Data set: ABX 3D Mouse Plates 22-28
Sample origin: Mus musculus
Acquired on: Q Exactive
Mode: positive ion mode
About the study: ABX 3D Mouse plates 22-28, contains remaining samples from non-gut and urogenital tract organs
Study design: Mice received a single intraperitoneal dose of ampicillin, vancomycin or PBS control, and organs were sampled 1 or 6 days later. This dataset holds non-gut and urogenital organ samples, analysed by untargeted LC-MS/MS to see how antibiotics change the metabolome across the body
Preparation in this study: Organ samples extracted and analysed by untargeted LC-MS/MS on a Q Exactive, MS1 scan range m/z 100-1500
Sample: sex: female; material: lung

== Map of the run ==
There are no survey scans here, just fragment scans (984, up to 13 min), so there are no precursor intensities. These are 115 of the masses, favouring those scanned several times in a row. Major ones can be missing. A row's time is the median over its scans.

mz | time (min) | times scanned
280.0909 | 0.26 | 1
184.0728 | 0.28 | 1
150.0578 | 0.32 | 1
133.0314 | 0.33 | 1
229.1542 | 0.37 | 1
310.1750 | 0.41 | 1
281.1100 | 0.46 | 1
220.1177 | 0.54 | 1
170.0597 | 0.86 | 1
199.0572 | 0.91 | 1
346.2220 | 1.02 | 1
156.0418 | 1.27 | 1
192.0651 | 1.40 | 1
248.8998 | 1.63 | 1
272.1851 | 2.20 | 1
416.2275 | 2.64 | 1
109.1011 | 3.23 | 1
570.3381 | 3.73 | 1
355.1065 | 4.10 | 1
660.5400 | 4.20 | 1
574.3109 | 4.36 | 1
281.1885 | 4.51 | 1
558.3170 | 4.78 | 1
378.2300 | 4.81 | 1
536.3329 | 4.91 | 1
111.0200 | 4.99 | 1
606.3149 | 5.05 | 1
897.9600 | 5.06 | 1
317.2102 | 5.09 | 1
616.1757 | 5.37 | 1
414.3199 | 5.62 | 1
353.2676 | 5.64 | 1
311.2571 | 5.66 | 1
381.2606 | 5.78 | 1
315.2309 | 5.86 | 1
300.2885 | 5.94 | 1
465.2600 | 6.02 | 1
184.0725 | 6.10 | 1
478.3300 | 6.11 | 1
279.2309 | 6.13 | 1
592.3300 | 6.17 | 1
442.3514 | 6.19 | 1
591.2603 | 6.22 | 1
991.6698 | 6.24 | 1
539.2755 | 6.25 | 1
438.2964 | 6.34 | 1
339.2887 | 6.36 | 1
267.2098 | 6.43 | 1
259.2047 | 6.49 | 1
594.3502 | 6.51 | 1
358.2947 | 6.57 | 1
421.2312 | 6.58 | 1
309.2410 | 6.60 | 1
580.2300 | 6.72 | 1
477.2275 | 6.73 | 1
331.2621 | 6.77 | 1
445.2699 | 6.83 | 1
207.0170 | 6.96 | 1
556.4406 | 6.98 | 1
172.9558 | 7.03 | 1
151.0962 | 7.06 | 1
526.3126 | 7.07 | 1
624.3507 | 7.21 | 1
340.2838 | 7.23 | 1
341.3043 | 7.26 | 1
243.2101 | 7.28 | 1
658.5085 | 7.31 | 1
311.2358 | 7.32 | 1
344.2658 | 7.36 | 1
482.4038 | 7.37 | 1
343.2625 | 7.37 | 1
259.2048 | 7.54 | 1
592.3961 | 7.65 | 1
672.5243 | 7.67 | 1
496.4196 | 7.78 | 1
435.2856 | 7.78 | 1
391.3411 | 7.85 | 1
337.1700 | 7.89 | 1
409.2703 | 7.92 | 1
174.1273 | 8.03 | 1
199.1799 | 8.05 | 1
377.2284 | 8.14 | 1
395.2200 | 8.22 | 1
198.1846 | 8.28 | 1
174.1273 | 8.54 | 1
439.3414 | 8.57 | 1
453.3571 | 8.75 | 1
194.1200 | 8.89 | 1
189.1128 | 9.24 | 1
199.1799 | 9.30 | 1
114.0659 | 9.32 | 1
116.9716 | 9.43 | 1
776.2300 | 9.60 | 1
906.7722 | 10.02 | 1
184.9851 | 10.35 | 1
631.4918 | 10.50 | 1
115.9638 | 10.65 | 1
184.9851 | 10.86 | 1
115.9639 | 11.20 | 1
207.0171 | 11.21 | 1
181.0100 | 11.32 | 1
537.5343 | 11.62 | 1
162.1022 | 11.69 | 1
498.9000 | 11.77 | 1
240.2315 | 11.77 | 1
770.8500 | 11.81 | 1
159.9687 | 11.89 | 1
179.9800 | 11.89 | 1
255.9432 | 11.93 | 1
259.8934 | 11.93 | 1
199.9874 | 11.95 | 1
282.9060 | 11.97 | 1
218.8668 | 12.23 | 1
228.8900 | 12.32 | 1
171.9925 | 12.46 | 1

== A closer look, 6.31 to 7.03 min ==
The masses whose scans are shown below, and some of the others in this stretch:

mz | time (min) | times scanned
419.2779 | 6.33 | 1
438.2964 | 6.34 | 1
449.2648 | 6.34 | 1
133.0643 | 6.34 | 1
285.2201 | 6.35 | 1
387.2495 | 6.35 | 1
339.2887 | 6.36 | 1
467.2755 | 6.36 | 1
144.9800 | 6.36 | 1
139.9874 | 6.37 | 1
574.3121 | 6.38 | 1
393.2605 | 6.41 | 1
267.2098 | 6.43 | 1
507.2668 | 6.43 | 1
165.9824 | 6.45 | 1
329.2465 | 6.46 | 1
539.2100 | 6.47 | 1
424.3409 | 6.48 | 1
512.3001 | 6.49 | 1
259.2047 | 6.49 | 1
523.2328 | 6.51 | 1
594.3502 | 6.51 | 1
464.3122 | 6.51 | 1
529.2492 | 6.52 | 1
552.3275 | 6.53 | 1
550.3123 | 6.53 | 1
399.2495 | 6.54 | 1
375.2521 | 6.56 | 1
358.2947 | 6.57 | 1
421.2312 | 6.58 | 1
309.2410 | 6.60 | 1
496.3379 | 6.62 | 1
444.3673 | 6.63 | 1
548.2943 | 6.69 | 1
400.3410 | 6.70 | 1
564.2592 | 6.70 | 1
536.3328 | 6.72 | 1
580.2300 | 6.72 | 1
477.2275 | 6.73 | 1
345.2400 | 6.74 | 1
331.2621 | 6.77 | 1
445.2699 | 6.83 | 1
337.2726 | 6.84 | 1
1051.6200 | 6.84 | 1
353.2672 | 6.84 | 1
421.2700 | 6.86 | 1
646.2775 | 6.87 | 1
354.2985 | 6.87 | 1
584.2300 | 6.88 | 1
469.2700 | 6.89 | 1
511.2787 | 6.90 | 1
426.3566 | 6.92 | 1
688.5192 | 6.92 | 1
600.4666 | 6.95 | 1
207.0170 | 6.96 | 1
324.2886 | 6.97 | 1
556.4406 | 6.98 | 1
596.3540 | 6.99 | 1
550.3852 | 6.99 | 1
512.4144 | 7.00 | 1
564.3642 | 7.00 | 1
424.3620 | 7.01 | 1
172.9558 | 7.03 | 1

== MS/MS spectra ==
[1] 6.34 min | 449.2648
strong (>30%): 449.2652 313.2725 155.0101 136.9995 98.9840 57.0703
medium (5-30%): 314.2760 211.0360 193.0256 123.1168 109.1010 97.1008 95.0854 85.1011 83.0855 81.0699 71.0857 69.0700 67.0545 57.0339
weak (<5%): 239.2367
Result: By mass alone: 123.1168 C9H15+, 109.1010 C8H13+, 97.1008 C7H13+, 95.0854 C7H11+, 85.1011 C6H13+, 83.0855 C6H11+, 81.0699 C6H9+, 71.0857 C5H11+, 69.0700 C5H9+, 67.0545 C5H7+, 57.0703 C4H9+, 57.0339 C3H5O+. Ranked ion formulas (unconfirmed): C22H42O7P+ 0.34. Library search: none.

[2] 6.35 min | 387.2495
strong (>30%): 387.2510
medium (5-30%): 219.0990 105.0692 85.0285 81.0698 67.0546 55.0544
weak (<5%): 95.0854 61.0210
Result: Tentative composition C22H36NaO4+. Estimated probability 0.70.
Fragment ions: 387.2510: C22H36NaO4+ (precursor); 219.0990: C11H16NaO3+; 105.0692: C8H9+; 95.0854: C7H11+; 85.0285: C4H5O2+; 81.0698: C6H9+; 67.0546: C5H7+; 55.0544: C4H7+

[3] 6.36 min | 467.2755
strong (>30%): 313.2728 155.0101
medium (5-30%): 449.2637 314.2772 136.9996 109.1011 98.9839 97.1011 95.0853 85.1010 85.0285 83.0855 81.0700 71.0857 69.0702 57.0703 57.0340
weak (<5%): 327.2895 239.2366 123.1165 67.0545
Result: Tentative composition C22H44O8P+. Estimated probability 0.68.
Fragment ions: 449.2637: C22H42O7P+ loss of H2O; 313.2728: C19H37O3+; 239.2366: C16H31O+; 155.0101: C3H8O5P+; 136.9996: C3H6O4P+; 123.1165: C9H15+; 109.1011: C8H13+; 98.9839: H4O4P+; 97.1011: C7H13+; 95.0853: C7H11+; 85.1010: C6H13+; 85.0285: C4H5O2+; 83.0855: C6H11+; 81.0700: C6H9+; 71.0857: C5H11+; 69.0702: C5H9+; 67.0545: C5H7+; 57.0703: C4H9+; 57.0340: C3H5O+

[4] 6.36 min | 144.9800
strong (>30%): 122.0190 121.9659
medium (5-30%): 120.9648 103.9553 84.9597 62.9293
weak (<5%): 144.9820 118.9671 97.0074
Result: Reads as inorganic or metal-containing ion. Estimated probability 0.80.

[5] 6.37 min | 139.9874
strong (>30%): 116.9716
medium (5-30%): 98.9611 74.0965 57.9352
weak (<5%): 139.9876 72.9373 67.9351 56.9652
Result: Reads as inorganic or metal-containing ion. Estimated probability 0.80.

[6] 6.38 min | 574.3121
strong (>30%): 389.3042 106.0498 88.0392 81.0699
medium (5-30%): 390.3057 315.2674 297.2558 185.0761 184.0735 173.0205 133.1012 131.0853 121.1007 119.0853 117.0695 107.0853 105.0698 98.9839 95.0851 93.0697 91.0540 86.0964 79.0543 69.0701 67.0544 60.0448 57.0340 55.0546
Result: Tentatively the lipid LPS 22:4 (C28H48NO9P, [M+H]+). Estimated probability 0.68.
Fragment ions: 389.3042: C25H41O3+; 315.2674: C22H35O+; 184.0735: C5H15NO4P+; 173.0205: C3H10O6P+; 133.1012: C10H13+; 131.0853: C10H11+; 121.1007: C9H13+; 119.0853: C9H11+; 117.0695: C9H9+; 107.0853: C8H11+; 106.0498: C3H8NO3+; 105.0698: C8H9+; 98.9839: H4O4P+; 95.0851: C7H11+; 93.0697: C7H9+; 91.0540: C7H7+; 88.0392: C3H6NO2+; 86.0964: C5H12N+; 81.0699: C6H9+; 79.0543: C6H7+; 69.0701: C5H9+; 67.0544: C5H7+; 60.0448: C2H6NO+; 57.0340: C3H5O+; 55.0546: C4H7+

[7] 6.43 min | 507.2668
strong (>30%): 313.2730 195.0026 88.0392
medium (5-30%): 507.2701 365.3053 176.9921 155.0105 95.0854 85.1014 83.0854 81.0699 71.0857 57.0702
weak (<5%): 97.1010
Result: Likely the lipid LPG 16:0 (C22H45O9P, [M+Na]+). Estimated probability 0.76.
Fragment ions: 507.2701: C22H45NaO9P+ (precursor); 313.2730: C19H37O3+; 195.0026: C3H9NaO6P+; 176.9921: C3H7NaO5P+; 95.0854: C7H11+; 85.1014: C6H13+; 83.0854: C6H11+; 81.0699: C6H9+; 71.0857: C5H11+; 57.0702: C4H9+

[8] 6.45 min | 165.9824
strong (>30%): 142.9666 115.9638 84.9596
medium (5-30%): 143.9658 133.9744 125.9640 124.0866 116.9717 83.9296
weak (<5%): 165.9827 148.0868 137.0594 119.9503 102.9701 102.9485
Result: Reads as inorganic or metal-containing ion. Estimated probability 0.80.

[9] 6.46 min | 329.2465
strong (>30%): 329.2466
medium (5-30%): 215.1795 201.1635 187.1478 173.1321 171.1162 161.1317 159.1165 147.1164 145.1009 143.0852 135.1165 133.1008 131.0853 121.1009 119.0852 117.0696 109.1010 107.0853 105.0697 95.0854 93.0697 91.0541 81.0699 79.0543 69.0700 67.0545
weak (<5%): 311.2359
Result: Likely the lipid FA 22:5;O (C22H34O3, [M+H-H2O]+). Estimated probability 0.84.
Fragment ions: 329.2466: C22H33O2+ (precursor); 311.2359: C22H31O+ loss of H2O; 215.1795: C16H23+; 201.1635: C15H21+; 187.1478: C14H19+; 173.1321: C13H17+; 171.1162: C13H15+; 161.1317: C12H17+; 159.1165: C12H15+; 147.1164: C11H15+; 145.1009: C11H13+; 143.0852: C11H11+; 135.1165: C10H15+; 133.1008: C10H13+; 131.0853: C10H11+; 121.1009: C9H13+; 119.0852: C9H11+; 117.0696: C9H9+; 109.1010: C8H13+; 107.0853: C8H11+; 105.0697: C8H9+; 95.0854: C7H11+; 93.0697: C7H9+; 91.0541: C7H7+; 81.0699: C6H9+; 79.0543: C6H7+; 69.0700: C5H9+; 67.0545: C5H7+

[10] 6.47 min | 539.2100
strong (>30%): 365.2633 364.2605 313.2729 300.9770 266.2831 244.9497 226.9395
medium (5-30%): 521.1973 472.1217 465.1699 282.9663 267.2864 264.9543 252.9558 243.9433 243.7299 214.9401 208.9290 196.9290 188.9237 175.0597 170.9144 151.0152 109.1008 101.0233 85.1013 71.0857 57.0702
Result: By mass alone: 109.1008 C8H13+, 101.0233 C4H5O3+, 85.1013 C6H13+, 71.0857 C5H11+, 57.0702 C4H9+. Formula: undetermined. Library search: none.

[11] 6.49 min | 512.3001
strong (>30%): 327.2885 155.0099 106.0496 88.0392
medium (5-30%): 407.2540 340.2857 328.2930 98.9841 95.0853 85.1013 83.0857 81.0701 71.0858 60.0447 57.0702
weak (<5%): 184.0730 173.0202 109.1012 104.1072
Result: By mass alone: 106.0496 C3H8NO3+, 95.0853 C7H11+, 88.0392 C3H6NO2+, 85.1013 C6H13+, 83.0857 C6H11+, 81.0701 C6H9+, 71.0858 C5H11+, 60.0447 C2H6NO+, 57.0702 C4H9+. Formula: undetermined. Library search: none.

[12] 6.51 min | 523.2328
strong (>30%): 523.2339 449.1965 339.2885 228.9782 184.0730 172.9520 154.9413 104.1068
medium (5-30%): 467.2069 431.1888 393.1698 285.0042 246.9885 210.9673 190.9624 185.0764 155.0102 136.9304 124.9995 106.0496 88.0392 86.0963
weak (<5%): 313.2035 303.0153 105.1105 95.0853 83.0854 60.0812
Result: By mass alone: 106.0496 C3H8NO3+, 104.1068 C5H14NO+, 88.0392 C3H6NO2+, 86.0963 C5H12N+. Formula: undetermined. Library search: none.

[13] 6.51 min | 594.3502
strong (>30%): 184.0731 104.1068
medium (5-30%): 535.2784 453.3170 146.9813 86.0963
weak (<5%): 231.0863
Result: Tentatively the lipid LPC 22:4 (C30H54NO7P, [M+Na]+). A better scan would help confirm this. Estimated probability 0.65.
Fragment ions: 535.2784: C27H45NaO7P+ loss of C3H9N; 146.9813: C2H5NaO4P+; 104.1068: C5H14NO+; 86.0963: C5H12N+

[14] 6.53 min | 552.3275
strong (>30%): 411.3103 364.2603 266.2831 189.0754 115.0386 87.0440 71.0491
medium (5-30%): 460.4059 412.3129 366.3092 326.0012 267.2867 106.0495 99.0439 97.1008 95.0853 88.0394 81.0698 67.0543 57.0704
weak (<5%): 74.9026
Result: Tentative composition C26H51NO9P+. Estimated probability 0.58.
Fragment ions: 411.3103: C24H43O5+; 364.2603: C18H39NO4P+; 266.2831: C18H36N+; 189.0754: C8H13O5+; 115.0386: C5H7O3+; 106.0495: C3H8NO3+; 99.0439: C5H7O2+; 97.1008: C7H13+; 95.0853: C7H11+; 88.0394: C3H6NO2+; 87.0440: C4H7O2+; 81.0698: C6H9+; 71.0491: C4H7O+; 67.0543: C5H7+; 57.0704: C4H9+

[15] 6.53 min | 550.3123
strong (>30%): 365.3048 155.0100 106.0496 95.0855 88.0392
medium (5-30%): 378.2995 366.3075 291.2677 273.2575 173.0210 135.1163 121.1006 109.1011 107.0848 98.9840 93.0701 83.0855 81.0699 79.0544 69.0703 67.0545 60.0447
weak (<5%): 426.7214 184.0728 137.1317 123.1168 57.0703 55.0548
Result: Tentatively the lipid LPS 20:2 (C26H48NO9P, [M+H]+). Estimated probability 0.65.
Fragment ions: 378.2995: C23H40NO3+; 365.3048: C23H41O3+; 291.2677: C20H35O+; 273.2575: C20H33+; 184.0728: C5H15NO4P+; 173.0210: C3H10O6P+; 155.0100: C3H8O5P+; 137.1317: C10H17+; 135.1163: C10H15+; 123.1168: C9H15+; 121.1006: C9H13+; 109.1011: C8H13+; 107.0848: C8H11+; 106.0496: C3H8NO3+; 98.9840: H4O4P+; 95.0855: C7H11+; 93.0701: C7H9+; 88.0392: C3H6NO2+; 83.0855: C6H11+; 81.0699: C6H9+; 79.0544: C6H7+; 69.0703: C5H9+; 67.0545: C5H7+; 60.0447: C2H6NO+; 57.0703: C4H9+; 55.0548: C4H7+

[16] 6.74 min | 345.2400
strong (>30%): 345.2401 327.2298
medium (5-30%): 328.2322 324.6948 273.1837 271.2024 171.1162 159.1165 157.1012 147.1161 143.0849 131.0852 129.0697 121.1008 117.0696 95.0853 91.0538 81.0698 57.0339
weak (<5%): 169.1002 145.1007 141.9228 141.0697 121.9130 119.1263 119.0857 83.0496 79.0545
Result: Tentative composition C22H33O3+. A better scan would help confirm this. Estimated probability 0.90.
Fragment ions: 345.2401: C22H33O3+ (precursor); 273.1837: C18H25O2+ loss of C4H8O; 171.1162: C13H15+; 169.1002: C13H13+; 159.1165: C12H15+; 157.1012: C12H13+; 147.1161: C11H15+; 145.1007: C11H13+; 143.0849: C11H11+; 141.0697: C11H9+; 131.0852: C10H11+; 129.0697: C10H9+; 121.1008: C9H13+; 119.0857: C9H11+; 117.0696: C9H9+; 95.0853: C7H11+; 91.0538: C7H7+; 83.0496: C5H7O+; 81.0698: C6H9+; 79.0545: C6H7+; 57.0339: C3H5O+

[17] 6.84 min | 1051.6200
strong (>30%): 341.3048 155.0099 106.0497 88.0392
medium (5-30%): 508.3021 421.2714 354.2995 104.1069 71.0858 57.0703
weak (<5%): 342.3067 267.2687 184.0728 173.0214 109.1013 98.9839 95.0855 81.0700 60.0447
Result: Composition C48H97N2O18P2+; not identified further. Estimated probability 0.96.
Fragment ions: 508.3021: C24H47NO8P+; 354.2995: C21H40NO3+; 341.3048: C21H41O3+; 173.0214: C3H10O6P+; 155.0099: C3H8O5P+; 106.0497: C3H8NO3+; 104.1069: C5H14NO+; 88.0392: C3H6NO2+; 71.0858: C5H11+; 60.0447: C2H6NO+; 57.0703: C4H9+

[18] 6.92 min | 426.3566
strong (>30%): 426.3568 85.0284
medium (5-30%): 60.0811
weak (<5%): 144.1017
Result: Composition C25H48NO4+; not identified further. Estimated probability 1.00.
Fragment ions: 426.3568: C25H48NO4+ (precursor); 85.0284: C4H5O2+; 60.0811: C3H10N+

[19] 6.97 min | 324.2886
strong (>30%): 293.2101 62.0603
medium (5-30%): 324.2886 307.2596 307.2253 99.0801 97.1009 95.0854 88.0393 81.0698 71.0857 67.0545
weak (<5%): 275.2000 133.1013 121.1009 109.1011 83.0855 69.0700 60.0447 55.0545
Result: [M+H]+ of NAE 18:2, C20H37NO2 (rule-based lipid annotation).
Fragment ions: 324.2886: C20H38NO2+ (precursor); 99.0801: C6H11O+; 97.1009: C7H13+; 95.0854: C7H11+; 88.0393: C3H6NO2+; 81.0698: C6H9+; 71.0857: C5H11+; 69.0700: C5H9+; 67.0545: C5H7+; 62.0603: C2H8NO+

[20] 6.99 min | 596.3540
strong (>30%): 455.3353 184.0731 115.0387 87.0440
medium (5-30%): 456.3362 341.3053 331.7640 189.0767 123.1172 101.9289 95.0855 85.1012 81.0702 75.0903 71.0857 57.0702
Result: Composition C28H55NO10P+; not identified further. Estimated probability 1.00. Likely class: Glycerophospholipids.
Fragment ions: 455.3353: C26H47O6+; 341.3053: C21H41O3+; 184.0731: C5H15NO4P+; 123.1172: C9H15+; 115.0387: C5H7O3+; 95.0855: C7H11+; 87.0440: C4H7O2+; 85.1012: C6H13+; 81.0702: C6H9+; 71.0857: C5H11+; 57.0702: C4H9+

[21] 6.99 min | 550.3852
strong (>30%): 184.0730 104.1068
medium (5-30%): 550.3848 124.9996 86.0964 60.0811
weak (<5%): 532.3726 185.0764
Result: [M+H]+ of LPC 20:1, C28H56NO7P (rule-based lipid annotation).
Fragment ions: 550.3848: C28H57NO7P+ (precursor); 184.0730: C5H15NO4P+; 124.9996: C2H6O4P+; 104.1068: C5H14NO+; 86.0964: C5H12N+; 60.0811: C3H10N+

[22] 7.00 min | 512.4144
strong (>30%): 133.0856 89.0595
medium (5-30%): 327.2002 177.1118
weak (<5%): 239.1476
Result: Ion C26H58NO8+, likely [M+NH4]+ of C26H54O8; structure open. Estimated probability 0.96.
Fragment ions: 327.2002: C14H31O8+; 177.1118: C8H17O4+; 133.0856: C6H13O3+; 89.0595: C4H9O2+

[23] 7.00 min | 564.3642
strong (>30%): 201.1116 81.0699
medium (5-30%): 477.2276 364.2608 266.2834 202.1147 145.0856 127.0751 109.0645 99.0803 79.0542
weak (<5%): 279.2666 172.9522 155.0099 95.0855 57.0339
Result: [M+H]+ of PE 23:1, C28H54NO8P. Estimated probability 0.95.
Fragment ions: 364.2608: C18H39NO4P+; 266.2834: C18H36N+; 201.1116: C10H17O4+; 145.0856: C7H13O3+; 127.0751: C7H11O2+; 109.0645: C7H9O+; 99.0803: C6H11O+; 81.0699: C6H9+; 79.0542: C6H7+; 57.0339: C3H5O+

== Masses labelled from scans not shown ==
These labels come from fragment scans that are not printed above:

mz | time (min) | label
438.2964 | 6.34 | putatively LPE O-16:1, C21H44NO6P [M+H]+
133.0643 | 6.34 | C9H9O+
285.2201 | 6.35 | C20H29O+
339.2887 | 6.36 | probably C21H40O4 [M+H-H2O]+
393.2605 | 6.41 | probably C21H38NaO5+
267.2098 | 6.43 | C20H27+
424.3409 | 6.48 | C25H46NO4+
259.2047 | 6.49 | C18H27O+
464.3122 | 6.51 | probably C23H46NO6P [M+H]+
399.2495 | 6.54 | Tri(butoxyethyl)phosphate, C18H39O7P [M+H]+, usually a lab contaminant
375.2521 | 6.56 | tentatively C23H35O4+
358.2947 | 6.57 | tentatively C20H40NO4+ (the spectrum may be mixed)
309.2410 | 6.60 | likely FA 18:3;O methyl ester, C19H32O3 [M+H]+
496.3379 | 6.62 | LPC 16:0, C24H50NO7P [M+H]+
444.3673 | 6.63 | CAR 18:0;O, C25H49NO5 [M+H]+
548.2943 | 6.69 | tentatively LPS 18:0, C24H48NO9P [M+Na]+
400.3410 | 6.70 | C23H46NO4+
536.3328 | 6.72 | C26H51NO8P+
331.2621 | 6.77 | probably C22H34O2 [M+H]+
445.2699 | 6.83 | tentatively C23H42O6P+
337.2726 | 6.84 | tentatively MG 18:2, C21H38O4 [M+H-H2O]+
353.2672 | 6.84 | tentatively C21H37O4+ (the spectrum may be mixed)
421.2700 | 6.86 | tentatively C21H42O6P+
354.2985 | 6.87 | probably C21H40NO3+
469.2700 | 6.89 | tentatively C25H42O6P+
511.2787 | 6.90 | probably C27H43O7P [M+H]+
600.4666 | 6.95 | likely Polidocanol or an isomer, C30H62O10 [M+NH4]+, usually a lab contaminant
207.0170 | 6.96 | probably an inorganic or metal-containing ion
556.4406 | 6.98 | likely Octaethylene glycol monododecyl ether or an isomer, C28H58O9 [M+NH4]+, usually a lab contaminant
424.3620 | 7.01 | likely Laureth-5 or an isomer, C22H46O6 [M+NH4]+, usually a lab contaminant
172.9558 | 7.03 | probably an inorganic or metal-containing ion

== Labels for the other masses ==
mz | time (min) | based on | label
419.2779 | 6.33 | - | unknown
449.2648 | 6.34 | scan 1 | unknown
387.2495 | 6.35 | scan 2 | tentatively C22H36NaO4+
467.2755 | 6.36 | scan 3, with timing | probably [M+H-H2O]+ of the molecule that gives 507.2668 (likely LPG 16:0)
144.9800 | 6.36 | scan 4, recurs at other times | probably an inorganic or metal-containing ion (perhaps background, or a peak's tail)
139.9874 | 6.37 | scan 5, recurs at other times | probably an inorganic or metal-containing ion (perhaps background, or a peak's tail)
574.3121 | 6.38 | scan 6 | tentatively LPS 22:4, C28H48NO9P [M+H]+
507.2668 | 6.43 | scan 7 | likely LPG 16:0, C22H45O9P [M+Na]+
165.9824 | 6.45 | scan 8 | probably an inorganic or metal-containing ion
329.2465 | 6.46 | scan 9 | likely FA 22:5;O, C22H34O3 [M+H-H2O]+
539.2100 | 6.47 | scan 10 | unknown
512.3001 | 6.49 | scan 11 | unknown
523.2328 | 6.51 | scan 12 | unknown
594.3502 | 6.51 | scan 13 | tentatively LPC 22:4, C30H54NO7P [M+Na]+
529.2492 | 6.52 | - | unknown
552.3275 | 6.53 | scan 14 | tentatively C26H51NO9P+
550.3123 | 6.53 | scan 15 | tentatively LPS 20:2, C26H48NO9P [M+H]+
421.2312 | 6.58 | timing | probably [M+Na]+ of the molecule that gives 399.2495 (Tri(butoxyethyl)phosphate), usually a lab contaminant
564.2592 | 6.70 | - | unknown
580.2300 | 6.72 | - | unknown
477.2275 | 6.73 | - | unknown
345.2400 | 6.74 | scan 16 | tentatively C22H33O3+
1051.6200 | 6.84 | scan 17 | C48H97N2O18P2+
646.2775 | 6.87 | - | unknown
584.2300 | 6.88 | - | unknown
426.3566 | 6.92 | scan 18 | C25H48NO4+
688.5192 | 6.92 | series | likely an ethoxylated polymer, one of a series 44.026 Da apart in neutral mass
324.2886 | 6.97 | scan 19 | NAE 18:2, C20H37NO2 [M+H]+
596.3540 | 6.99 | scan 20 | C28H55NO10P+
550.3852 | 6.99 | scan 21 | LPC 20:1, C28H56NO7P [M+H]+
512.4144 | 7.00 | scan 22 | probably C26H54O8 [M+NH4]+, in a PEG-type series, so probably a contaminant
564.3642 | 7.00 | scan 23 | PE 23:1, C28H54NO8P [M+H]+

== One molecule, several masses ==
- At 6.43 min, 2 masses probably come from one molecule, likely LPG 16:0 (C22H45O9P): 507.2668 [M+Na]+ and 467.2755 [M+H-H2O]+.
- At 6.54 min, 2 masses probably come from one molecule, Tri(butoxyethyl)phosphate (C18H39O7P), usually a lab contaminant: 399.2495 [M+H]+ and 421.2312 [M+Na]+.